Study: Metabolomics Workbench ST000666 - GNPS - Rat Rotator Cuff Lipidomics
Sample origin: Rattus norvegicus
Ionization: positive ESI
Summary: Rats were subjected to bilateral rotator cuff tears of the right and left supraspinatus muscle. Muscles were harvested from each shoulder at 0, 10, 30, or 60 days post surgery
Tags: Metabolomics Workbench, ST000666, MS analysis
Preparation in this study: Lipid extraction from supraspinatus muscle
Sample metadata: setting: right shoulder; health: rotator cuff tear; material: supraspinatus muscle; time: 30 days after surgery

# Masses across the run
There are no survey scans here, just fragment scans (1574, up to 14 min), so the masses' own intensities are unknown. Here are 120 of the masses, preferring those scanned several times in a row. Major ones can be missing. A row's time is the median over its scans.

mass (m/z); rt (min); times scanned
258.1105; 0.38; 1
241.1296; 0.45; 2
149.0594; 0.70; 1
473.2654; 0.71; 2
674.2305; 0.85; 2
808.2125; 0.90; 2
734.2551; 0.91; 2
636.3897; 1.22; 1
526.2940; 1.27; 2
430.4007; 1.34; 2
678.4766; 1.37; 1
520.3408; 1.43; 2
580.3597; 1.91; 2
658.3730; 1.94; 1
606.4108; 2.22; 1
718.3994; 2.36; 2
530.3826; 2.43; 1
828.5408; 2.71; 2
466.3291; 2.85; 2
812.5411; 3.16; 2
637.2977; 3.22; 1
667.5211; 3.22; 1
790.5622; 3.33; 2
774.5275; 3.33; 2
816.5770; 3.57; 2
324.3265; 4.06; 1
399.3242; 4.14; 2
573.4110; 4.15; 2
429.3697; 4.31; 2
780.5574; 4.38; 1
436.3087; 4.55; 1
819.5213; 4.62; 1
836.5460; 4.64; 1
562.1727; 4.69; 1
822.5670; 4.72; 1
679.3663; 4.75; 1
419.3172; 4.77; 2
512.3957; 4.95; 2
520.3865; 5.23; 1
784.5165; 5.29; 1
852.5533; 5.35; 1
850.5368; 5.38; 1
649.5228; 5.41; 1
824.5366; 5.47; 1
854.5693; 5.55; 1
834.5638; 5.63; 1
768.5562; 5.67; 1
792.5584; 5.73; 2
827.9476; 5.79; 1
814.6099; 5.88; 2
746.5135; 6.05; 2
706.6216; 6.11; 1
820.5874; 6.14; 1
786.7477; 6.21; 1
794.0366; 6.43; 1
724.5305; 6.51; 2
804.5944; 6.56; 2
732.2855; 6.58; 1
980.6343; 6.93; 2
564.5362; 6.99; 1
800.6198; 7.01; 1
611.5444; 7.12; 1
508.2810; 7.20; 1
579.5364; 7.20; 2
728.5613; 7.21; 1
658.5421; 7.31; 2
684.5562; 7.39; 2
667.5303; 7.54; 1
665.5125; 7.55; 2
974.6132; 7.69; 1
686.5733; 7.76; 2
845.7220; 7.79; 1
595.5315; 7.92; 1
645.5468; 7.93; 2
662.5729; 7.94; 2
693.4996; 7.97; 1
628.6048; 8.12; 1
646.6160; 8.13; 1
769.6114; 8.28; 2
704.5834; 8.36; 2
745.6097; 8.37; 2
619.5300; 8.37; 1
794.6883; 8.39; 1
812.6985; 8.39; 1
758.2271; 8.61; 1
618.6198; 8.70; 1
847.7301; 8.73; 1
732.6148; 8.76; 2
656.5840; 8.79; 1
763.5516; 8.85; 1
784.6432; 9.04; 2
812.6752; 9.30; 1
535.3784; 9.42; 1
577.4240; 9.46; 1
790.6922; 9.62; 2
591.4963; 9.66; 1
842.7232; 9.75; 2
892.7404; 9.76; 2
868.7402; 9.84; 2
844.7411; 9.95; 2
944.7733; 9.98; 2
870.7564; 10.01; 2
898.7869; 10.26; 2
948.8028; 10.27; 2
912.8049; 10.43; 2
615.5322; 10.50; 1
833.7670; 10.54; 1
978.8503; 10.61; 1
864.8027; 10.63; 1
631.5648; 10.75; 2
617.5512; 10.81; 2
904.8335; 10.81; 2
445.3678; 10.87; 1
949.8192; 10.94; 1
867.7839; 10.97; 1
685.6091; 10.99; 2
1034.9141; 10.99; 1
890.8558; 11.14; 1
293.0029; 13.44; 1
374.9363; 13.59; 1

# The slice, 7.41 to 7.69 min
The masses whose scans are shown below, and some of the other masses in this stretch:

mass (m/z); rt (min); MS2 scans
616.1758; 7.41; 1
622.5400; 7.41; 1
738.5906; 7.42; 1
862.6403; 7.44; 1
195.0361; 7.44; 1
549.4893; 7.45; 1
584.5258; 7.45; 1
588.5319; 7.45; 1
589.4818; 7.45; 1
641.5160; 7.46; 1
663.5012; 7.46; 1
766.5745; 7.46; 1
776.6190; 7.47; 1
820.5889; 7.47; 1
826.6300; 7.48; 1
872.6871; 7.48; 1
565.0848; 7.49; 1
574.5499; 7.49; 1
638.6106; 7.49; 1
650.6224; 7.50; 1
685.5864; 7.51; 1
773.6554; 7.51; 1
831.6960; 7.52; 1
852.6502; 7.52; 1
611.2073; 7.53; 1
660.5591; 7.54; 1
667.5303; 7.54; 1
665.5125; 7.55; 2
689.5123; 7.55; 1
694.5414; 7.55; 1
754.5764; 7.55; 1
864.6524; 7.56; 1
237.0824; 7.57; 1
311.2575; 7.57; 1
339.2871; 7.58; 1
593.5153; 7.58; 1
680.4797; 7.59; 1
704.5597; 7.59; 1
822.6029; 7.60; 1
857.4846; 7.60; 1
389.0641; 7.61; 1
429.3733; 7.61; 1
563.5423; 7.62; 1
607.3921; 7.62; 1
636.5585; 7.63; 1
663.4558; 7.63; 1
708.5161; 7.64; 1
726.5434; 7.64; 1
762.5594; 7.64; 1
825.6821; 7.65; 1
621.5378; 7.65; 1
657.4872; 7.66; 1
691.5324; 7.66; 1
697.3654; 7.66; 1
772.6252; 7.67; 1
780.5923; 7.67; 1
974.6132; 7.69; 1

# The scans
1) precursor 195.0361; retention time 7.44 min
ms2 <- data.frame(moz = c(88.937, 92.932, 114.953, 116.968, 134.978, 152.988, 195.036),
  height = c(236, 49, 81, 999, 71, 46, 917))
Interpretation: Likely inorganic or metal-containing ion. (p = 0.80)

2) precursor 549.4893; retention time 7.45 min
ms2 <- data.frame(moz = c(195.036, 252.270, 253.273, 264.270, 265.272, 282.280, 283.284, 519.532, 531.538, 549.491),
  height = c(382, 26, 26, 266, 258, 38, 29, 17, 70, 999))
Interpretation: Tentative composition C35H65O4+. Another ion of the same compound would help confirm this.

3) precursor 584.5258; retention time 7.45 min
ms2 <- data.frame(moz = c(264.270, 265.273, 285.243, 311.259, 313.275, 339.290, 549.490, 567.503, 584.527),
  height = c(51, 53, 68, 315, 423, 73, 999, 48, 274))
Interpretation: DG 16:0_16:1, C35H66O5, [M+NH4]+; diacylglycerol by its class-specific fragments. Chain lengths come from the fragments; sn-positions and double-bond positions are open.
Peaks:
- m/z 584.527 C35H70NO5+ (precursor)
- m/z 549.490 C35H65O4+
- m/z 339.290 C21H39O3+
- m/z 313.275 C19H37O3+
- m/z 311.259 C19H35O3+
- m/z 285.243 C17H33O3+
- m/z 264.270 C18H34N+

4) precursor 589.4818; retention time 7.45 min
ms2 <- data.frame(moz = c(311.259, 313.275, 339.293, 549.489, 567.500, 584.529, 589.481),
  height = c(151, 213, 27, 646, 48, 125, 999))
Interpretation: Comes out with scan 3, and the two masses fit one molecule, C35H66O5, as [M+NH4]+ there and [M+Na]+ here. Without that clue: Tentative formulas, best first: C37H65O5+ 0.36. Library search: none.

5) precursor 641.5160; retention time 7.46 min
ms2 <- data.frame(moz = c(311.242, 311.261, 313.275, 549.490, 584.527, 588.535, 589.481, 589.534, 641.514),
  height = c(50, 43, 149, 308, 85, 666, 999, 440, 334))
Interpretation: Tentative composition C41H69O5+.
Peaks:
- m/z 641.514 C41H69O5+ (precursor)
- m/z 589.481 C37H65O5+
- m/z 549.490 C35H65O4+
- m/z 313.275 C19H37O3+

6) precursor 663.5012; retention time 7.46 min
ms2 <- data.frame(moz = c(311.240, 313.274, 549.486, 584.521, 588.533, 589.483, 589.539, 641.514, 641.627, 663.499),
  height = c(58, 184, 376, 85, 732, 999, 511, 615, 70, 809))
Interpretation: Tentative composition C41H68NaO5+. Another ion of the same compound would help confirm this.

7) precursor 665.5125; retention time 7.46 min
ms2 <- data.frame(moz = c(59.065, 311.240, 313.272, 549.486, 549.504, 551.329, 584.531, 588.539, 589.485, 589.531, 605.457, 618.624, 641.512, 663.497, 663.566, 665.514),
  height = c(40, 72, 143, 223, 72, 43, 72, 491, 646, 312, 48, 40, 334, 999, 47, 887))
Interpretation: Tentative composition C41H70NaO5+. Another ion of the same compound would help confirm this.

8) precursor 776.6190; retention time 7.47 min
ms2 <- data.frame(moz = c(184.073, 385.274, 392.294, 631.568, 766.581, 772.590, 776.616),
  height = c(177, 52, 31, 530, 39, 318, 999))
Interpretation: A weak lead: PC 35:0, C43H86NO8P, [M+H]+. A better scan would help confirm this. (p = 0.65).
Peaks:
- m/z 776.616 C43H87NO8P+ (precursor)
- m/z 631.568 C41H75O4+
- m/z 385.274 C25H37O3+

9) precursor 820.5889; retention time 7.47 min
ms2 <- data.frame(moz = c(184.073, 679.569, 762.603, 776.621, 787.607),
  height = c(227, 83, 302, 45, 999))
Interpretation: Tentative composition C47H83NO8P+. Some main peaks are unassigned, so the spectrum may be mixed.

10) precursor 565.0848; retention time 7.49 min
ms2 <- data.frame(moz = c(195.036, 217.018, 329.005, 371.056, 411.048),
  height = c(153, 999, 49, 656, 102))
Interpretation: Tentative formulas, best first: C16H27N2O16P2+ 0.53. If right, neutral C16H26N2O16P2, [M+H]+. Assuming C16H27N2O16P2+: fragments: 411.048 C10H21O13P2+, 329.005 C5H15O12P2+, 217.018 C8H11O3P2+. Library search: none.

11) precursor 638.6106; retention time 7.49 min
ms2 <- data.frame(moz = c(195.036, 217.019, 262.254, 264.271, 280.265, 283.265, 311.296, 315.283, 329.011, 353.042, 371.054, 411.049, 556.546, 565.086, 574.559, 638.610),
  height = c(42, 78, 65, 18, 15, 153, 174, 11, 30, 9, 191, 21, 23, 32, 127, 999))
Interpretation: Tentative composition C40H80NO4+. (p = 0.88).
Peaks:
- m/z 638.610 C40H80NO4+ (precursor)
- m/z 574.559 C38H72NO2+
- m/z 556.546 C38H70NO+
- m/z 311.296 C20H39O2+
- m/z 283.265 C18H35O2+
- m/z 280.265 C18H34NO+
- m/z 262.254 C18H32N+

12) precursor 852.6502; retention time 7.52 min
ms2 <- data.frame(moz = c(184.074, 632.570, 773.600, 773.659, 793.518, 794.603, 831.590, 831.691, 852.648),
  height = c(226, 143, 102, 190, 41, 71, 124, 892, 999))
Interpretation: Tentative composition C49H91NO8P+.

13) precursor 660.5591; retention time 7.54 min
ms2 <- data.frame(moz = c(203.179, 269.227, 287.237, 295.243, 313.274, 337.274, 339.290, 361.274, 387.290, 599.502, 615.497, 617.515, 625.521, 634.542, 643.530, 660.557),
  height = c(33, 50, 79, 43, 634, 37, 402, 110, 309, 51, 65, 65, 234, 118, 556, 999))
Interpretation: [M+NH4]+ of DG 38:5, C41H70O5 (rule-based lipid annotation).
Peaks:
- m/z 660.557 C41H74NO5+ (precursor)
- m/z 643.530 C41H71O5+
- m/z 634.542 C39H72NO5+
- m/z 625.521 C41H69O4+
- m/z 617.515 C39H69O5+
- m/z 615.497 C39H67O5+
- m/z 599.502 C39H67O4+
- m/z 387.290 C25H39O3+
- m/z 361.274 C23H37O3+
- m/z 339.290 C21H39O3+
- m/z 337.274 C21H37O3+
- m/z 313.274 C19H37O3+
- m/z 295.243 C22H31+
- m/z 287.237 C20H31O+
- m/z 269.227 C20H29+
- m/z 203.179 C15H23+

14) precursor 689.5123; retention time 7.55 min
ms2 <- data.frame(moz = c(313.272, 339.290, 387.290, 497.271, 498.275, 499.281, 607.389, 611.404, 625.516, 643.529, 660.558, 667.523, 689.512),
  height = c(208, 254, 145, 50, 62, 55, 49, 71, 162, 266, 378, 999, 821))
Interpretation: Tentative composition C43H70NaO5+. Another ion of the same compound would help confirm this. Some main peaks are unassigned, so the spectrum may be mixed.

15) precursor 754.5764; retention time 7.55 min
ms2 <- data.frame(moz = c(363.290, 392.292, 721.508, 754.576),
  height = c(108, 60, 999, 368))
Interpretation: Ion formula C43H81NO7P+; adduct and structure open. Some main peaks are unassigned, so the spectrum may be mixed.

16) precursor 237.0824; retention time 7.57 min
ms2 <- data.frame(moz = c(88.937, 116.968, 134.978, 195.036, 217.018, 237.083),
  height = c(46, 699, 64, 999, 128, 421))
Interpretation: Likely inorganic or metal-containing ion. (p = 0.93)

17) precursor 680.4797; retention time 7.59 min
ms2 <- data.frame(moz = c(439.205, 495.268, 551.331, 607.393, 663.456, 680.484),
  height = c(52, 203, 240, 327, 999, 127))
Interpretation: Likely Tris(2,4-di-tert-butylphenyl)phosphate, CC(C)(C)c1ccc(OP(=O)(Oc2ccc(C(C)(C)C)cc2C(C)(C)C)Oc2ccc(C(C)(C)C)cc2C(C)(C)C)c(C(C)(C)C)c1 (C42H63O4P, [M+NH4]+). (p = 0.73).
Candidates for C42H63O4P [M+NH4]+, with the chance of each:
- Tris(2,4-di-tert-butylphenyl)phosphate, CC(C)(C)c1ccc(OP(=O)(Oc2ccc(C(C)(C)C)cc2C(C)(C)C)Oc2ccc(C(C)(C)C)cc2C(C)(C)C)c(C(C)(C)C)c1 (73%)
- tris(3,5-ditert-butylphenyl) phosphate, CC(C)(C)c1cc(OP(=O)(Oc2cc(C(C)(C)C)cc(C(C)(C)C)c2)Oc2cc(C(C)(C)C)cc(C(C)(C)C)c2)cc(C(C)(C)C)c1 (4%)
- other (23%)
Peaks:
- m/z 680.484 C42H67NO4P+ (precursor)
- m/z 663.456 C42H64O4P+
- m/z 607.393 C38H56O4P+
- m/z 551.331 C34H48O4P+
- m/z 495.268 C30H40O4P+
- m/z 439.205 C26H32O4P+

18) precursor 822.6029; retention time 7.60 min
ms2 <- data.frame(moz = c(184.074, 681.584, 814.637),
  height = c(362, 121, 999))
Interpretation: Tentative composition C47H85NO8P+.

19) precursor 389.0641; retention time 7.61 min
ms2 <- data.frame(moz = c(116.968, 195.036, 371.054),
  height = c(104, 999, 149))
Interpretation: Possibly a dimer of the ion at 195.036. Losses from the precursor: H2O to 371.054. No confident formula. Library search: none.

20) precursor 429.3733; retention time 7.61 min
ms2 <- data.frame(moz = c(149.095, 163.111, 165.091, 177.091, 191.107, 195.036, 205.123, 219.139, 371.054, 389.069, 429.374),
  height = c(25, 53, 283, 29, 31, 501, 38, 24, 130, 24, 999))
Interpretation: C29H49O2+; most likely C29H48O2 as [M+H]+. No structure assigned.

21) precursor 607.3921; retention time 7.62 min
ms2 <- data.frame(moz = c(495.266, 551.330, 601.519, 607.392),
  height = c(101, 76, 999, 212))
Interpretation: Tentative composition C38H56O4P+. A better scan would help confirm this. Some main peaks are unassigned, so the spectrum may be mixed.

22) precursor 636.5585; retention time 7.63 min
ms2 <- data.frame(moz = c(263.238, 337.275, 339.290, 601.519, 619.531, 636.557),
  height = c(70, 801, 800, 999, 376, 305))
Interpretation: Level 3: DG 18:1_18:2 | C39H70O5 | [M+NH4]+.
Peaks:
- m/z 619.531 C39H71O5+
- m/z 601.519 C39H69O4+
- m/z 339.290 C21H39O3+
- m/z 337.275 C21H37O3+
- m/z 263.238 C18H31O+

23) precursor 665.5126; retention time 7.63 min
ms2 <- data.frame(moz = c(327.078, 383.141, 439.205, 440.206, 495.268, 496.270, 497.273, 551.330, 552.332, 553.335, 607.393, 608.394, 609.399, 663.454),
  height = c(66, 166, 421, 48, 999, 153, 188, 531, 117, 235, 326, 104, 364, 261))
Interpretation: Comes out with scan 13, and together they fit one molecule, C41H70O5, as [M+NH4]+ there and [M+Na]+ here. That would make the ion C41H70NaO5+.

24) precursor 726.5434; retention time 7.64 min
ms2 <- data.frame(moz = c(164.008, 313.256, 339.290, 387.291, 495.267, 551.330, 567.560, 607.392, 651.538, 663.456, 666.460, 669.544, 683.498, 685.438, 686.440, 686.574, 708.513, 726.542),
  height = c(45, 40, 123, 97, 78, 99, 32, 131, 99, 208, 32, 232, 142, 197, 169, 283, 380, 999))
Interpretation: Ion formula C39H78NNaO7P+; adduct and structure open. Another ion of the same compound would help confirm this.

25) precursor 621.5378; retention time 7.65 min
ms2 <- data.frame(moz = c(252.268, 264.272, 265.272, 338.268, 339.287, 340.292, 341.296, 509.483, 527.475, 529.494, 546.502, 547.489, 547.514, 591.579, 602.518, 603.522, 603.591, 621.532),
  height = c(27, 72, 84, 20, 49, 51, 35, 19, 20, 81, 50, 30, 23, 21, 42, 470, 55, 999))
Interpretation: Tentative composition C39H71O5+. The selected precursor is its M+2 isotope peak.

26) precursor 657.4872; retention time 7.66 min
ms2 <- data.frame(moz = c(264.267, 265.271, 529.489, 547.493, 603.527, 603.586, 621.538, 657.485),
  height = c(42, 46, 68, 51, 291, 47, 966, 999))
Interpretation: Comes out with scan 22, and the two masses fit one molecule, C39H70O5, as [M+NH4]+ there and [M+K]+ here. So this ion is probably C39H70KO5+.

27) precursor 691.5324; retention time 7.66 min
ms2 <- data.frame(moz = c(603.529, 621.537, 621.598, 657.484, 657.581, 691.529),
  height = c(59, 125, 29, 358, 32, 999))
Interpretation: Tentative composition C43H72NaO5+.

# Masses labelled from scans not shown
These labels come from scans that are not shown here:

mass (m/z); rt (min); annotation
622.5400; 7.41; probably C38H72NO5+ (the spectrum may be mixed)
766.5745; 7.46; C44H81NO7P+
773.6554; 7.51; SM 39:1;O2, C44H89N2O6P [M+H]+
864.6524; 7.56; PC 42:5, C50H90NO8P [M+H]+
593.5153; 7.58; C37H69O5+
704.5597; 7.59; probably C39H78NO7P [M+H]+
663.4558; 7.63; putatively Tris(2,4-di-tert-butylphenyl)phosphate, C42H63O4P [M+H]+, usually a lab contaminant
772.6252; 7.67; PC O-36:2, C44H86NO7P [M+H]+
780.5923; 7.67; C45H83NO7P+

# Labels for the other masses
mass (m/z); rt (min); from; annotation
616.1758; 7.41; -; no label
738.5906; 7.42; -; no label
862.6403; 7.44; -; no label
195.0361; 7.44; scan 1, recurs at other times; probably an inorganic or metal-containing ion (perhaps background, or a peak's tail)
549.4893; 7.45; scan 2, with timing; probably [M+H-H2O]+ of the molecule that gives 584.5258 (DG 16:0_16:1)
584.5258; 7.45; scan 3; DG 16:0_16:1, C35H66O5 [M+NH4]+
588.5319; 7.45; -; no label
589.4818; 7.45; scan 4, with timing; probably [M+Na]+ of the molecule that gives 584.5258 (DG 16:0_16:1)
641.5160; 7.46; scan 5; tentatively C41H69O5+
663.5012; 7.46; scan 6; tentatively C41H68NaO5+
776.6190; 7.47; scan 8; tentatively PC 35:0, C43H86NO8P [M+H]+
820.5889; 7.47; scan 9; tentatively C47H83NO8P+ (the spectrum may be mixed)
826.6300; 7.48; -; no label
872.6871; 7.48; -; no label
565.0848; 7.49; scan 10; no label
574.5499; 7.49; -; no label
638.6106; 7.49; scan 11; tentatively C40H80NO4+
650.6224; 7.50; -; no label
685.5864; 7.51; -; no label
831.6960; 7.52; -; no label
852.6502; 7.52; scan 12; tentatively C49H91NO8P+
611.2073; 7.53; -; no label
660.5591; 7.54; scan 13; DG 38:5, C41H70O5 [M+NH4]+
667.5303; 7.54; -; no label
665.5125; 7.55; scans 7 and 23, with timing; probably [M+Na]+ of the molecule that gives 660.5591 (DG 38:5)
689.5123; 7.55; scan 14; tentatively C43H70NaO5+ (the spectrum may be mixed)
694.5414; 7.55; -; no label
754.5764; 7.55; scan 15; probably C43H81NO7P+ (the spectrum may be mixed)
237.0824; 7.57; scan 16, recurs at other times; probably an inorganic or metal-containing ion (perhaps background, or a peak's tail)
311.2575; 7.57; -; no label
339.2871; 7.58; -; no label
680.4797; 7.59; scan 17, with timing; probably [M+NH4]+ of the molecule that gives 663.4558 (putatively Tris(2,4-di-tert-butylphenyl)phosphate), usually a lab contaminant
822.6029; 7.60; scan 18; tentatively C47H85NO8P+
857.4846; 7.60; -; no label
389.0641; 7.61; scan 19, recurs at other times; no label (perhaps background, or a peak's tail)
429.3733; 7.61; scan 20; probably C29H48O2 [M+H]+
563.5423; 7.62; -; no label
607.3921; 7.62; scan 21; tentatively C38H56O4P+ (the spectrum may be mixed)
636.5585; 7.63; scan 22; DG 18:1_18:2, C39H70O5 [M+NH4]+
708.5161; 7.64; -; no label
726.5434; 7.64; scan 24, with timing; probably [M+Na]+ of the molecule that gives 704.5597 (C39H78NO7P)
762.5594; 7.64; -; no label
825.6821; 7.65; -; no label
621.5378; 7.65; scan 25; perhaps an isotope peak of C39H71O5+
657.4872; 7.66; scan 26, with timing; probably [M+K]+ of the molecule that gives 636.5585 (DG 18:1_18:2)
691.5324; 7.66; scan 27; tentatively C43H72NaO5+
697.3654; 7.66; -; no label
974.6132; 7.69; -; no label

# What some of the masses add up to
- At 7.45 min, 3 masses probably come from one molecule, DG 16:0_16:1 (C35H66O5): 584.5258 [M+NH4]+, 589.4818 [M+Na]+ and 549.4893 [M+H-H2O]+.
- At 7.54 min, 2 masses probably come from one molecule, DG 38:5 (C41H70O5): 660.5591 [M+NH4]+ and 665.5125 [M+Na]+.
- At 7.59 min, 2 masses probably come from one molecule, C39H78NO7P: 704.5597 [M+H]+ and 726.5434 [M+Na]+.
- At 7.63 min, 2 masses probably come from one molecule, DG 18:1_18:2 (C39H70O5): 636.5585 [M+NH4]+ and 657.4872 [M+K]+.
- At 7.63 min, 2 masses probably come from one molecule, putatively Tris(2,4-di-tert-butylphenyl)phosphate (C42H63O4P), usually a lab contaminant: 663.4558 [M+H]+ and 680.4797 [M+NH4]+.